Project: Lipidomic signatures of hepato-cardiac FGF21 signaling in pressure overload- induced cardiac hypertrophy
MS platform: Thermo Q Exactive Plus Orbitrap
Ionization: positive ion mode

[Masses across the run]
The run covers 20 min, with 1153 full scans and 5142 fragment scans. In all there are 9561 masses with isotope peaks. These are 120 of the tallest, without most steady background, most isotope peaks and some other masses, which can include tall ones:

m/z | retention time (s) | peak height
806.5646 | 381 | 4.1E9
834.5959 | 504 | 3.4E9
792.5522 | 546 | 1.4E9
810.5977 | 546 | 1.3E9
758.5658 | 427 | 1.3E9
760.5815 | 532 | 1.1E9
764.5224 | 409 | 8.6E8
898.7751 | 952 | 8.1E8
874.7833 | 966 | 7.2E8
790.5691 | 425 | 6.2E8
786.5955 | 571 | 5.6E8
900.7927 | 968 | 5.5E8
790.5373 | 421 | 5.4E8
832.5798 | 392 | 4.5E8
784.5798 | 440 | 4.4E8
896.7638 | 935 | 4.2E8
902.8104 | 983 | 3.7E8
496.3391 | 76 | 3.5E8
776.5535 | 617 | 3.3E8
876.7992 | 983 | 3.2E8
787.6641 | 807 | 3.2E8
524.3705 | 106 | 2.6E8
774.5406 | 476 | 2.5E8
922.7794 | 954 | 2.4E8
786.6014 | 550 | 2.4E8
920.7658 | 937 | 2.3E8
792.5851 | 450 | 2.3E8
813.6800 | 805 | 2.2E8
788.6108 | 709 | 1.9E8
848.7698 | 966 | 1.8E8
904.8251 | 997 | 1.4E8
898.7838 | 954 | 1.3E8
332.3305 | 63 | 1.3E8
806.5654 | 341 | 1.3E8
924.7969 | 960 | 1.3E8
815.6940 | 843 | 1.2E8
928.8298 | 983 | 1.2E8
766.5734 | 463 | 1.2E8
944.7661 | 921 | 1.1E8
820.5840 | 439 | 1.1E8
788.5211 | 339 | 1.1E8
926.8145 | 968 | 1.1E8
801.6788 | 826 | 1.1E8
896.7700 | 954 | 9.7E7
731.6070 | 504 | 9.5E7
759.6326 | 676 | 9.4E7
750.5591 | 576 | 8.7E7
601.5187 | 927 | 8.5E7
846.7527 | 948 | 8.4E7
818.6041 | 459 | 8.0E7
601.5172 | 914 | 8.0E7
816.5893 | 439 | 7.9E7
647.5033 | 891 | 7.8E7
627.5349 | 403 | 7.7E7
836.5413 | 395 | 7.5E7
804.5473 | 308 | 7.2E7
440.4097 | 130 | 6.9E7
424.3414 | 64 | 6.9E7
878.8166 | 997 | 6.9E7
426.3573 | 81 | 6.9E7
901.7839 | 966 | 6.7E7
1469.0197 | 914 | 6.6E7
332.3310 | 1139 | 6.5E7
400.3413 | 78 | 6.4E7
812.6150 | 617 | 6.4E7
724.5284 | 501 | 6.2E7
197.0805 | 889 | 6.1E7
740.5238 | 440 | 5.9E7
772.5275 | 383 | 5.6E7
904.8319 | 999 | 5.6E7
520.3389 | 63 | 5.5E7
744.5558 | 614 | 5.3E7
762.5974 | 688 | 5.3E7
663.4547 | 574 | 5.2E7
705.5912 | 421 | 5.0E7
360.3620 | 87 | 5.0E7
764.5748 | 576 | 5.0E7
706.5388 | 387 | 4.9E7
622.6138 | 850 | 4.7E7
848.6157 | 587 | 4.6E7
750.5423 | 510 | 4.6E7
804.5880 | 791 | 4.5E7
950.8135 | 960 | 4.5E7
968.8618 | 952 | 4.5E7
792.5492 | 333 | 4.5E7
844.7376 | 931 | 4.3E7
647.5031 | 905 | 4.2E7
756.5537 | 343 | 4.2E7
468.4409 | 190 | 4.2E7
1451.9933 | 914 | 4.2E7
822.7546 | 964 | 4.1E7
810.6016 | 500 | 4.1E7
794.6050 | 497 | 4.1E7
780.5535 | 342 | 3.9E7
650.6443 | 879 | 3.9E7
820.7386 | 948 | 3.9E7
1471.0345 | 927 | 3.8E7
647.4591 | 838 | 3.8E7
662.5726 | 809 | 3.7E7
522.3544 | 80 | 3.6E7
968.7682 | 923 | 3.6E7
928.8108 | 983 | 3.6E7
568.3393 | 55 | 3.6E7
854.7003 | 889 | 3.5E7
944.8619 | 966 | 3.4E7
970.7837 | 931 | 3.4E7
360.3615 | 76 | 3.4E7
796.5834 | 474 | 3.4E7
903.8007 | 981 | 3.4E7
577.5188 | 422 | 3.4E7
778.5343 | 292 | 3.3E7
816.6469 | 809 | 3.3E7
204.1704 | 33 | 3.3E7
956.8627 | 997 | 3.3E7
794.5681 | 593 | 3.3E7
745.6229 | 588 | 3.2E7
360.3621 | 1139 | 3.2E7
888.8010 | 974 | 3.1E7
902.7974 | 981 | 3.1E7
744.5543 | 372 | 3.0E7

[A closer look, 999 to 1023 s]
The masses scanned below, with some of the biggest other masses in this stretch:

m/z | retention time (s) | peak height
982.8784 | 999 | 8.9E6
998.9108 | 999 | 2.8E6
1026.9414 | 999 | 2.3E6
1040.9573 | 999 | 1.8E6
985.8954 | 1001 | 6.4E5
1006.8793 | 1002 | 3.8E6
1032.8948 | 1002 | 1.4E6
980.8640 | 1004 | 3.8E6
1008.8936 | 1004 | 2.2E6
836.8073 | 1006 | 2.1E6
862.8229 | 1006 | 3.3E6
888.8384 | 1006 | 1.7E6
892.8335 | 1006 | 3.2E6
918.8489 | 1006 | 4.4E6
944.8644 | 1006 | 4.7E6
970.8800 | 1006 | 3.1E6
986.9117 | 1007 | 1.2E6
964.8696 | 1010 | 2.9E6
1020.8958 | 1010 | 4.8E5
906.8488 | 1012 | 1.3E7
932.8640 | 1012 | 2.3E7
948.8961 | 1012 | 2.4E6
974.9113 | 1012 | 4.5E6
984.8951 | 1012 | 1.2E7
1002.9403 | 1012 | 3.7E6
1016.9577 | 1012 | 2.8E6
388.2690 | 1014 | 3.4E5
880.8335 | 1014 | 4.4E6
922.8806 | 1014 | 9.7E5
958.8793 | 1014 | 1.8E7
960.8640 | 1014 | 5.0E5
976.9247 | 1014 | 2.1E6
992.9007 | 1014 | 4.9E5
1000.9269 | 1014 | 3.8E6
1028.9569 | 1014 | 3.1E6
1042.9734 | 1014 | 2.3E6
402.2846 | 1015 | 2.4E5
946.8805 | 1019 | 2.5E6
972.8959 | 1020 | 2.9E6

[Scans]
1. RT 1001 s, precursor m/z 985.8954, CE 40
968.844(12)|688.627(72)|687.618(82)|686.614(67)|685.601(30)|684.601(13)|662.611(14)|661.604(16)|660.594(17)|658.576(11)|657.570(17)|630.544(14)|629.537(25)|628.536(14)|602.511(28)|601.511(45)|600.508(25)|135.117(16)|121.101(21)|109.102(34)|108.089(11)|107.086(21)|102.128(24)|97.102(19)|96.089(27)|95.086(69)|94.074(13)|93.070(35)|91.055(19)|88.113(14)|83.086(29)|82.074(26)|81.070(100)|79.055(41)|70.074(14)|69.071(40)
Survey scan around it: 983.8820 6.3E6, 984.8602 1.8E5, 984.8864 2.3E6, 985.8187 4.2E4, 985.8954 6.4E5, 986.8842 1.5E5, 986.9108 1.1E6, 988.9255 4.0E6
Ion formula probably C62H117N2O6+. Another ion of the same compound would help confirm this.
Assigned peaks: 688.627: C44H82NO4+; 687.618: C44H81NO4+•; 686.614: C44H80NO4+; 685.601: C44H79NO4+•; 662.611: C42H80NO4+; 661.604: C42H79NO4+•; 660.594: C42H78NO4+; 658.576: C42H76NO4+; 657.570: C42H75NO4+•; 630.544: C40H72NO4+; 629.537: C40H71NO4+•; 601.511: C38H67NO4+•; 135.117: C10H15+; 121.101: C9H13+; 109.102: C8H13+; 107.086: C8H11+; 102.128: C6H16N+; 97.102: C7H13+; 95.086: C7H11+; 93.070: C7H9+; 91.055: C7H7+; 88.113: C5H14N+; 83.086: C6H11+; 81.070: C6H9+; 79.055: C6H7+; 69.071: C5H9+

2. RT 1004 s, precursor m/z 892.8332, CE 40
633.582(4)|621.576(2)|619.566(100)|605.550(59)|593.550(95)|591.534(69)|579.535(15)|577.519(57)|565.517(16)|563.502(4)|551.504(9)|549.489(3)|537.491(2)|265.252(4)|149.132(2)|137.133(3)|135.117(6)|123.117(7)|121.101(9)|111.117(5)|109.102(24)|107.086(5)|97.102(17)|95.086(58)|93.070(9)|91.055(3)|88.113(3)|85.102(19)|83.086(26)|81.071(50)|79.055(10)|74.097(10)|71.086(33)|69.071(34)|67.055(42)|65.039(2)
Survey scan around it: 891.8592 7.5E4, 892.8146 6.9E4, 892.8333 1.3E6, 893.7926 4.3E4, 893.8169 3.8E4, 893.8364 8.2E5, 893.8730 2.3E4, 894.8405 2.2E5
Composition C56H110NO6+; not identified further. Likely class: Glycerolipids.
Assigned peaks: 633.582: C41H77O4+; 619.566: C40H75O4+; 605.550: C39H73O4+; 593.550: C38H73O4+; 591.534: C38H71O4+; 579.535: C37H71O4+; 577.519: C37H69O4+; 563.502: C36H67O4+; 551.504: C35H67O4+; 135.117: C10H15+; 123.117: C9H15+; 121.101: C9H13+; 111.117: C8H15+; 109.102: C8H13+; 107.086: C8H11+; 97.102: C7H13+; 95.086: C7H11+; 93.070: C7H9+; 85.102: C6H13+; 83.086: C6H11+; 81.071: C6H9+; 79.055: C6H7+; 71.086: C5H11+; 69.071: C5H9+; 67.055: C5H7+

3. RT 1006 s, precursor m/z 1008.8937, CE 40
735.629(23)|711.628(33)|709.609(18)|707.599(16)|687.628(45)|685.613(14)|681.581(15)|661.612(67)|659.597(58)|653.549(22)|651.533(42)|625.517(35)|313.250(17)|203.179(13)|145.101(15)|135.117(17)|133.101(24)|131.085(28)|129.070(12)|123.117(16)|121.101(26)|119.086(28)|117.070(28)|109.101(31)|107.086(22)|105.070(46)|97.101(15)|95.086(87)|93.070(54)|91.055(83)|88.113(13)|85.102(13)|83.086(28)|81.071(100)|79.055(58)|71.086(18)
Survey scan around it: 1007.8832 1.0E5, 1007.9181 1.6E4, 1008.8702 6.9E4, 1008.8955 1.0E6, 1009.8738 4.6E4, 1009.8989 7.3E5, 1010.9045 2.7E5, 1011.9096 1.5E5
Ion formula probably C65H118NO6+.
Assigned peaks: 735.629: C49H83O4+; 711.628: C47H83O4+; 707.599: C47H79O4+; 687.628: C45H83O4+; 685.613: C45H81O4+; 681.581: C45H77O4+; 661.612: C43H81O4+; 659.597: C43H79O4+; 653.549: C43H73O4+; 651.533: C43H71O4+; 625.517: C41H69O4+; 203.179: C15H23+; 145.101: C11H13+; 135.117: C10H15+; 133.101: C10H13+; 131.085: C10H11+; 129.070: C10H9+; 123.117: C9H15+; 121.101: C9H13+; 119.086: C9H11+; 117.070: C9H9+; 109.101: C8H13+; 107.086: C8H11+; 105.070: C8H9+; 97.101: C7H13+; 95.086: C7H11+; 93.070: C7H9+; 91.055: C7H7+; 85.102: C6H13+; 83.086: C6H11+; 81.071: C6H9+; 79.055: C6H7+; 71.086: C5H11+

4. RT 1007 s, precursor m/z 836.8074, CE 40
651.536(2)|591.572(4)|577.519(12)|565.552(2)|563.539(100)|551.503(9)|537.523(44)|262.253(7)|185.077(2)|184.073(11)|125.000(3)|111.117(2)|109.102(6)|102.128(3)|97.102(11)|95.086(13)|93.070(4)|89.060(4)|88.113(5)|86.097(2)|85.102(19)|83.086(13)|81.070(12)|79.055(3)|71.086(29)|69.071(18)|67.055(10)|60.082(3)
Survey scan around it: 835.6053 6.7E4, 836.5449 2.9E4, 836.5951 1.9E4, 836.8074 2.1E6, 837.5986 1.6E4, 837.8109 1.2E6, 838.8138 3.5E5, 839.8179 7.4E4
Composition C53H106NO5+; not identified further. Likely class: Glycerolipids.
Assigned peaks: 591.572: C39H75O3+; 563.539: C37H71O3+; 551.503: C35H67O4+; 537.523: C35H69O3+; 262.253: C18H32N+; 109.102: C8H13+; 97.102: C7H13+; 95.086: C7H11+; 85.102: C6H13+; 83.086: C6H11+; 81.070: C6H9+; 71.086: C5H11+; 69.071: C5H9+; 67.055: C5H7+

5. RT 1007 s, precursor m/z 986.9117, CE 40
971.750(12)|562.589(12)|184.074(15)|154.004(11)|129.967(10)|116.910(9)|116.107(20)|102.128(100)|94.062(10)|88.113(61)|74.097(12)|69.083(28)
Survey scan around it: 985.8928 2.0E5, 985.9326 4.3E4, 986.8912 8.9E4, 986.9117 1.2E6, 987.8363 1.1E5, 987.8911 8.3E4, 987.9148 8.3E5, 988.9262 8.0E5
Ion formula probably C63H120NO6+.

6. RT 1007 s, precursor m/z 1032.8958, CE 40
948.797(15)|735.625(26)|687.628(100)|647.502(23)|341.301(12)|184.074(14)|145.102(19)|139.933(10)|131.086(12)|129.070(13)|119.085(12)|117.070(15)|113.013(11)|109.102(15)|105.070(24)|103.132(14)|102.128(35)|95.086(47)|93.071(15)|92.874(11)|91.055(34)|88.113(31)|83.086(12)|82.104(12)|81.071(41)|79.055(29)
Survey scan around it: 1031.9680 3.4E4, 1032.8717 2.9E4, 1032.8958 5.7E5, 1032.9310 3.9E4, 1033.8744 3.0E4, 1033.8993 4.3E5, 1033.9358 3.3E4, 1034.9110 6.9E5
Composition C67H118NO6+; not identified further. Likely class: Glycerolipids.
Assigned peaks: 687.628: C45H83O4+; 647.502: C43H67O4+; 145.102: C11H13+; 131.086: C10H11+; 129.070: C10H9+; 119.085: C9H11+; 117.070: C9H9+; 109.102: C8H13+; 105.070: C8H9+; 95.086: C7H11+; 93.071: C7H9+; 91.055: C7H7+; 83.086: C6H11+; 81.071: C6H9+; 79.055: C6H7+

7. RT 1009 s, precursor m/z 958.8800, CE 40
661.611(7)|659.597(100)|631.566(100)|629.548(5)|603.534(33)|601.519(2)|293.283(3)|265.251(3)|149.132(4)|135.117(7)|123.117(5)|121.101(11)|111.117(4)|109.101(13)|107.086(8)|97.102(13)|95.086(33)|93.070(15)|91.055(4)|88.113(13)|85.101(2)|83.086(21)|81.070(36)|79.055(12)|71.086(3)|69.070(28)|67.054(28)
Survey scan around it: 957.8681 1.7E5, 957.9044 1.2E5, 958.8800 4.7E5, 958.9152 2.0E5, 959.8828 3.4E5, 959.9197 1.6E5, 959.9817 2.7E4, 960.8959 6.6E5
Composition C61H116NO6+; not identified further. Likely class: Glycerolipids.
Assigned peaks: 661.611: C43H81O4+; 659.597: C43H79O4+; 631.566: C41H75O4+; 629.548: C41H73O4+; 603.534: C39H71O4+; 135.117: C10H15+; 123.117: C9H15+; 121.101: C9H13+; 109.101: C8H13+; 107.086: C8H11+; 97.102: C7H13+; 95.086: C7H11+; 93.070: C7H9+; 91.055: C7H7+; 83.086: C6H11+; 81.070: C6H9+; 79.055: C6H7+; 69.070: C5H9+; 67.054: C5H7+

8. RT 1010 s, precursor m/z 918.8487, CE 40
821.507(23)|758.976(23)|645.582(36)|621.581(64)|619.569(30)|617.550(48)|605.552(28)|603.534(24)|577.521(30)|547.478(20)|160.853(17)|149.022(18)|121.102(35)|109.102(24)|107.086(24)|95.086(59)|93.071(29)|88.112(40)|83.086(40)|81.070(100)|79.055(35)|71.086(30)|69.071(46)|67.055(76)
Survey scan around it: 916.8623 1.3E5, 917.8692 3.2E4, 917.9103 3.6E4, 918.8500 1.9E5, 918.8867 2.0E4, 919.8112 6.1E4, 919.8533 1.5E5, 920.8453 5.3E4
Composition C58H112NO6+; not identified further. Likely class: Glycerolipids.
Assigned peaks: 645.582: C42H77O4+; 621.581: C40H77O4+; 619.569: C40H75O4+; 617.550: C40H73O4+; 605.552: C39H73O4+; 603.534: C39H71O4+; 577.521: C37H69O4+; 121.102: C9H13+; 109.102: C8H13+; 107.086: C8H11+; 95.086: C7H11+; 93.071: C7H9+; 83.086: C6H11+; 81.070: C6H9+; 79.055: C6H7+; 71.086: C5H11+; 69.071: C5H9+; 67.055: C5H7+

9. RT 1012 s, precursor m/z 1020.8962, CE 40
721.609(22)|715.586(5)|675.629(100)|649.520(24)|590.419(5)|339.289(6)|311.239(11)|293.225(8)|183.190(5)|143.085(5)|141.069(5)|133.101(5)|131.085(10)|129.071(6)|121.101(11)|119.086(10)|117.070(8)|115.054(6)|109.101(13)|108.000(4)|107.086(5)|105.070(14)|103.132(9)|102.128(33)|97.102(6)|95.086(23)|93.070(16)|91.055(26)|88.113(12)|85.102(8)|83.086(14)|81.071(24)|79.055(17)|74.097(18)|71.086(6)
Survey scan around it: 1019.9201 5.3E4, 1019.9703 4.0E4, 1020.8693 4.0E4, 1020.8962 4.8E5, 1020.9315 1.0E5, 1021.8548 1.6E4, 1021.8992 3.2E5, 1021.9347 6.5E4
Composition C66H118NO6+; not identified further. Likely class: Glycerolipids.
Assigned peaks: 715.586: C45H79O6+; 675.629: C44H83O4+; 649.520: C43H69O4+; 339.289: C21H39O3+; 311.239: C22H31O+; 143.085: C11H11+; 133.101: C10H13+; 131.085: C10H11+; 129.071: C10H9+; 121.101: C9H13+; 119.086: C9H11+; 117.070: C9H9+; 115.054: C9H7+; 109.101: C8H13+; 107.086: C8H11+; 105.070: C8H9+; 97.102: C7H13+; 95.086: C7H11+; 93.070: C7H9+; 91.055: C7H7+; 85.102: C6H13+; 83.086: C6H11+; 81.071: C6H9+; 79.055: C6H7+; 71.086: C5H11+

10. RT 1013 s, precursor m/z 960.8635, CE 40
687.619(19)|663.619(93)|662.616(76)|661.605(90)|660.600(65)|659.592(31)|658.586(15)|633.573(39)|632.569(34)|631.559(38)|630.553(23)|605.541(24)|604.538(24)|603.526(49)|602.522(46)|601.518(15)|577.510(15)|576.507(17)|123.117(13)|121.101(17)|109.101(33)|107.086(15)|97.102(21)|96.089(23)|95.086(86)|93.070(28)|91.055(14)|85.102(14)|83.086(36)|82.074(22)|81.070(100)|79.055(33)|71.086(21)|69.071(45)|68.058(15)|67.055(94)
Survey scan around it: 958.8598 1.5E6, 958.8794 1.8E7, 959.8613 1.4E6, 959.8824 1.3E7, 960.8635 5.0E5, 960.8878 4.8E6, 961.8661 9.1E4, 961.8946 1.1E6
Low-mass fragments fit 123.117 C9H15+, 121.101 C9H13+, 109.101 C8H13+, 107.086 C8H11+, 97.102 C7H13+, 95.086 C7H11+, 93.070 C7H9+, 91.055 C7H7+, 85.102 C6H13+, 83.086 C6H11+, 81.070 C6H9+, 79.055 C6H7+, 71.086 C5H11+, 69.071 C5H9+, 67.055 C5H7+. The spectrum may be mixed.

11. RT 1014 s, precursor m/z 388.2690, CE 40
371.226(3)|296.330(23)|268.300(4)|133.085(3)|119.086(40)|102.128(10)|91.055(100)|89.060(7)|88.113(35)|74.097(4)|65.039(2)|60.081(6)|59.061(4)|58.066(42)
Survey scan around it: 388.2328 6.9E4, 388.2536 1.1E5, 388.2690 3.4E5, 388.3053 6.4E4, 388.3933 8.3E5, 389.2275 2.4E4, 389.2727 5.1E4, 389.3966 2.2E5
Ranked ion formulas (unconfirmed): C20H38NO6+, score 0.84. The first would be C20H37NO6 as [M+H]+. Under C20H38NO6+: peaks explained: 119.086 C9H11+, 102.128 C6H16N+, 91.055 C7H7+, 89.060 C4H9O2+, 88.113 C5H14N+, 60.081 C3H10N+, 58.066 C3H8N+. The spectrum may be mixed.

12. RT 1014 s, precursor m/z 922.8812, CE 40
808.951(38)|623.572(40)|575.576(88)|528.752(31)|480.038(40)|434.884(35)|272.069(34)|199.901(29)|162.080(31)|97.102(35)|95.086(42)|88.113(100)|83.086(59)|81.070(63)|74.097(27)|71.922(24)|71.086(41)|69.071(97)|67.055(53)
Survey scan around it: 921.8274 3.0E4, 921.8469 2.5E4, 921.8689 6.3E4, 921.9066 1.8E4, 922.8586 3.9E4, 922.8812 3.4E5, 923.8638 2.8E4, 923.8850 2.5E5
Ion formula probably C58H116NO6+.
Assigned peaks: 575.576: C39H75O2+; 97.102: C7H13+; 95.086: C7H11+; 83.086: C6H11+; 81.070: C6H9+; 71.086: C5H11+; 69.071: C5H9+; 67.055: C5H7+

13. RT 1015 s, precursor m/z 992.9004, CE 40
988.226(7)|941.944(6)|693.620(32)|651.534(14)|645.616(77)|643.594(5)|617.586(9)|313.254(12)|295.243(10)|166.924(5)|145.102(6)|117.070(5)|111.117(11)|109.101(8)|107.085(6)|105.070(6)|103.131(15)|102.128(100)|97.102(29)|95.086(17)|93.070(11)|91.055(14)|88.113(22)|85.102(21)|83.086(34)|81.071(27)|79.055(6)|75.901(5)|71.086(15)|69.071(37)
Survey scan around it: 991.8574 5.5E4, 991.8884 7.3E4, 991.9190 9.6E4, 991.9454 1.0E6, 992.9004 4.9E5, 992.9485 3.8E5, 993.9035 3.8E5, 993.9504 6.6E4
Ion formula probably C65H118NO5+. Another ion of the same compound would help confirm this.
Assigned peaks: 693.620: C47H81O3+; 651.534: C43H71O4+; 645.616: C43H81O3+; 617.586: C41H77O3+; 313.254: C22H33O+; 295.243: C22H31+; 145.102: C11H13+; 117.070: C9H9+; 111.117: C8H15+; 109.101: C8H13+; 107.085: C8H11+; 105.070: C8H9+; 102.128: C6H16N+; 97.102: C7H13+; 95.086: C7H11+; 93.070: C7H9+; 91.055: C7H7+; 88.113: C5H14N+; 85.102: C6H13+; 83.086: C6H11+; 81.071: C6H9+; 79.055: C6H7+; 71.086: C5H11+; 69.071: C5H9+

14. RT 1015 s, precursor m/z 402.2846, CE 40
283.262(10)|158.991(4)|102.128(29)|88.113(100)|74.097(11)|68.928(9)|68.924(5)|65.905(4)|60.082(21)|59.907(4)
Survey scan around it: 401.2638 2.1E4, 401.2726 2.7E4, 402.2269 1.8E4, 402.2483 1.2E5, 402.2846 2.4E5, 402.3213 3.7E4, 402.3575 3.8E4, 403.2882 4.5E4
Ion formula probably C21H40NO6+. The spectrum may be mixed.
Assigned peaks: 283.262: C18H35O2+; 102.128: C6H16N+; 88.113: C5H14N+; 74.097: C4H12N+; 60.082: C3H10N+

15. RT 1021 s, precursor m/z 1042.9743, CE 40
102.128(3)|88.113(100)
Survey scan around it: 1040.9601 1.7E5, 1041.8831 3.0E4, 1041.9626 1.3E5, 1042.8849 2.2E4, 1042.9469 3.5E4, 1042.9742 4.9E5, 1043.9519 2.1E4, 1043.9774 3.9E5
Ion formula probably C67H128NO6+.

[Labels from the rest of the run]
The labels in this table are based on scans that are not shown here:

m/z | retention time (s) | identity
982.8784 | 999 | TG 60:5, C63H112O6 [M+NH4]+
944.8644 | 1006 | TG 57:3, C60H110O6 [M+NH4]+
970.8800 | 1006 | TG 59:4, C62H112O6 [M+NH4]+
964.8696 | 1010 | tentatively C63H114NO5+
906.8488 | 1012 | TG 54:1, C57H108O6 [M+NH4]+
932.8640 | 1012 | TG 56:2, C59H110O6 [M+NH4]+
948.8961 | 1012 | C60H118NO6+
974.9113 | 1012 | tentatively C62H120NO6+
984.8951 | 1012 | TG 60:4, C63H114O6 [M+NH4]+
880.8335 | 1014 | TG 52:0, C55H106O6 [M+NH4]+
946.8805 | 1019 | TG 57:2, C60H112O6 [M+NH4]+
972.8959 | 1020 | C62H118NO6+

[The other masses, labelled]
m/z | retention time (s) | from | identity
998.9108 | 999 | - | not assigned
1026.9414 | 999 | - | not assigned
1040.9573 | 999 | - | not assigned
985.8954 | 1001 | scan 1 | tentatively C62H117N2O6+
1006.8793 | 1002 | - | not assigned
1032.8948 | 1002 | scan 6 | C67H118NO6+
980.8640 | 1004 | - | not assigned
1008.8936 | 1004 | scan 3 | tentatively C65H118NO6+
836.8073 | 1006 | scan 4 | C53H106NO5+
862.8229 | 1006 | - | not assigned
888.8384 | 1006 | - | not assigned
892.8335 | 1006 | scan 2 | C56H110NO6+
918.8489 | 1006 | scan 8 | C58H112NO6+
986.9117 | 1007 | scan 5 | tentatively C63H120NO6+
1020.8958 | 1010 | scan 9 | C66H118NO6+
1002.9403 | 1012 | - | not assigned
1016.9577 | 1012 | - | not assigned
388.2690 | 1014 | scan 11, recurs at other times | not assigned (perhaps background, or a peak's tail)
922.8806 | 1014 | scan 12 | tentatively C58H116NO6+
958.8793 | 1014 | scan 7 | C61H116NO6+
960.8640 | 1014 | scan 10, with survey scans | probably an isotope peak of 958.8605
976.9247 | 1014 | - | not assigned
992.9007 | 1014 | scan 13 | tentatively C65H118NO5+
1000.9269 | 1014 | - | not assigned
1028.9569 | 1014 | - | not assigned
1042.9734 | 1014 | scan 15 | tentatively C67H128NO6+
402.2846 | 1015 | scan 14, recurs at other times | tentatively C21H40NO6+ (the spectrum may be mixed) (perhaps background, or a peak's tail)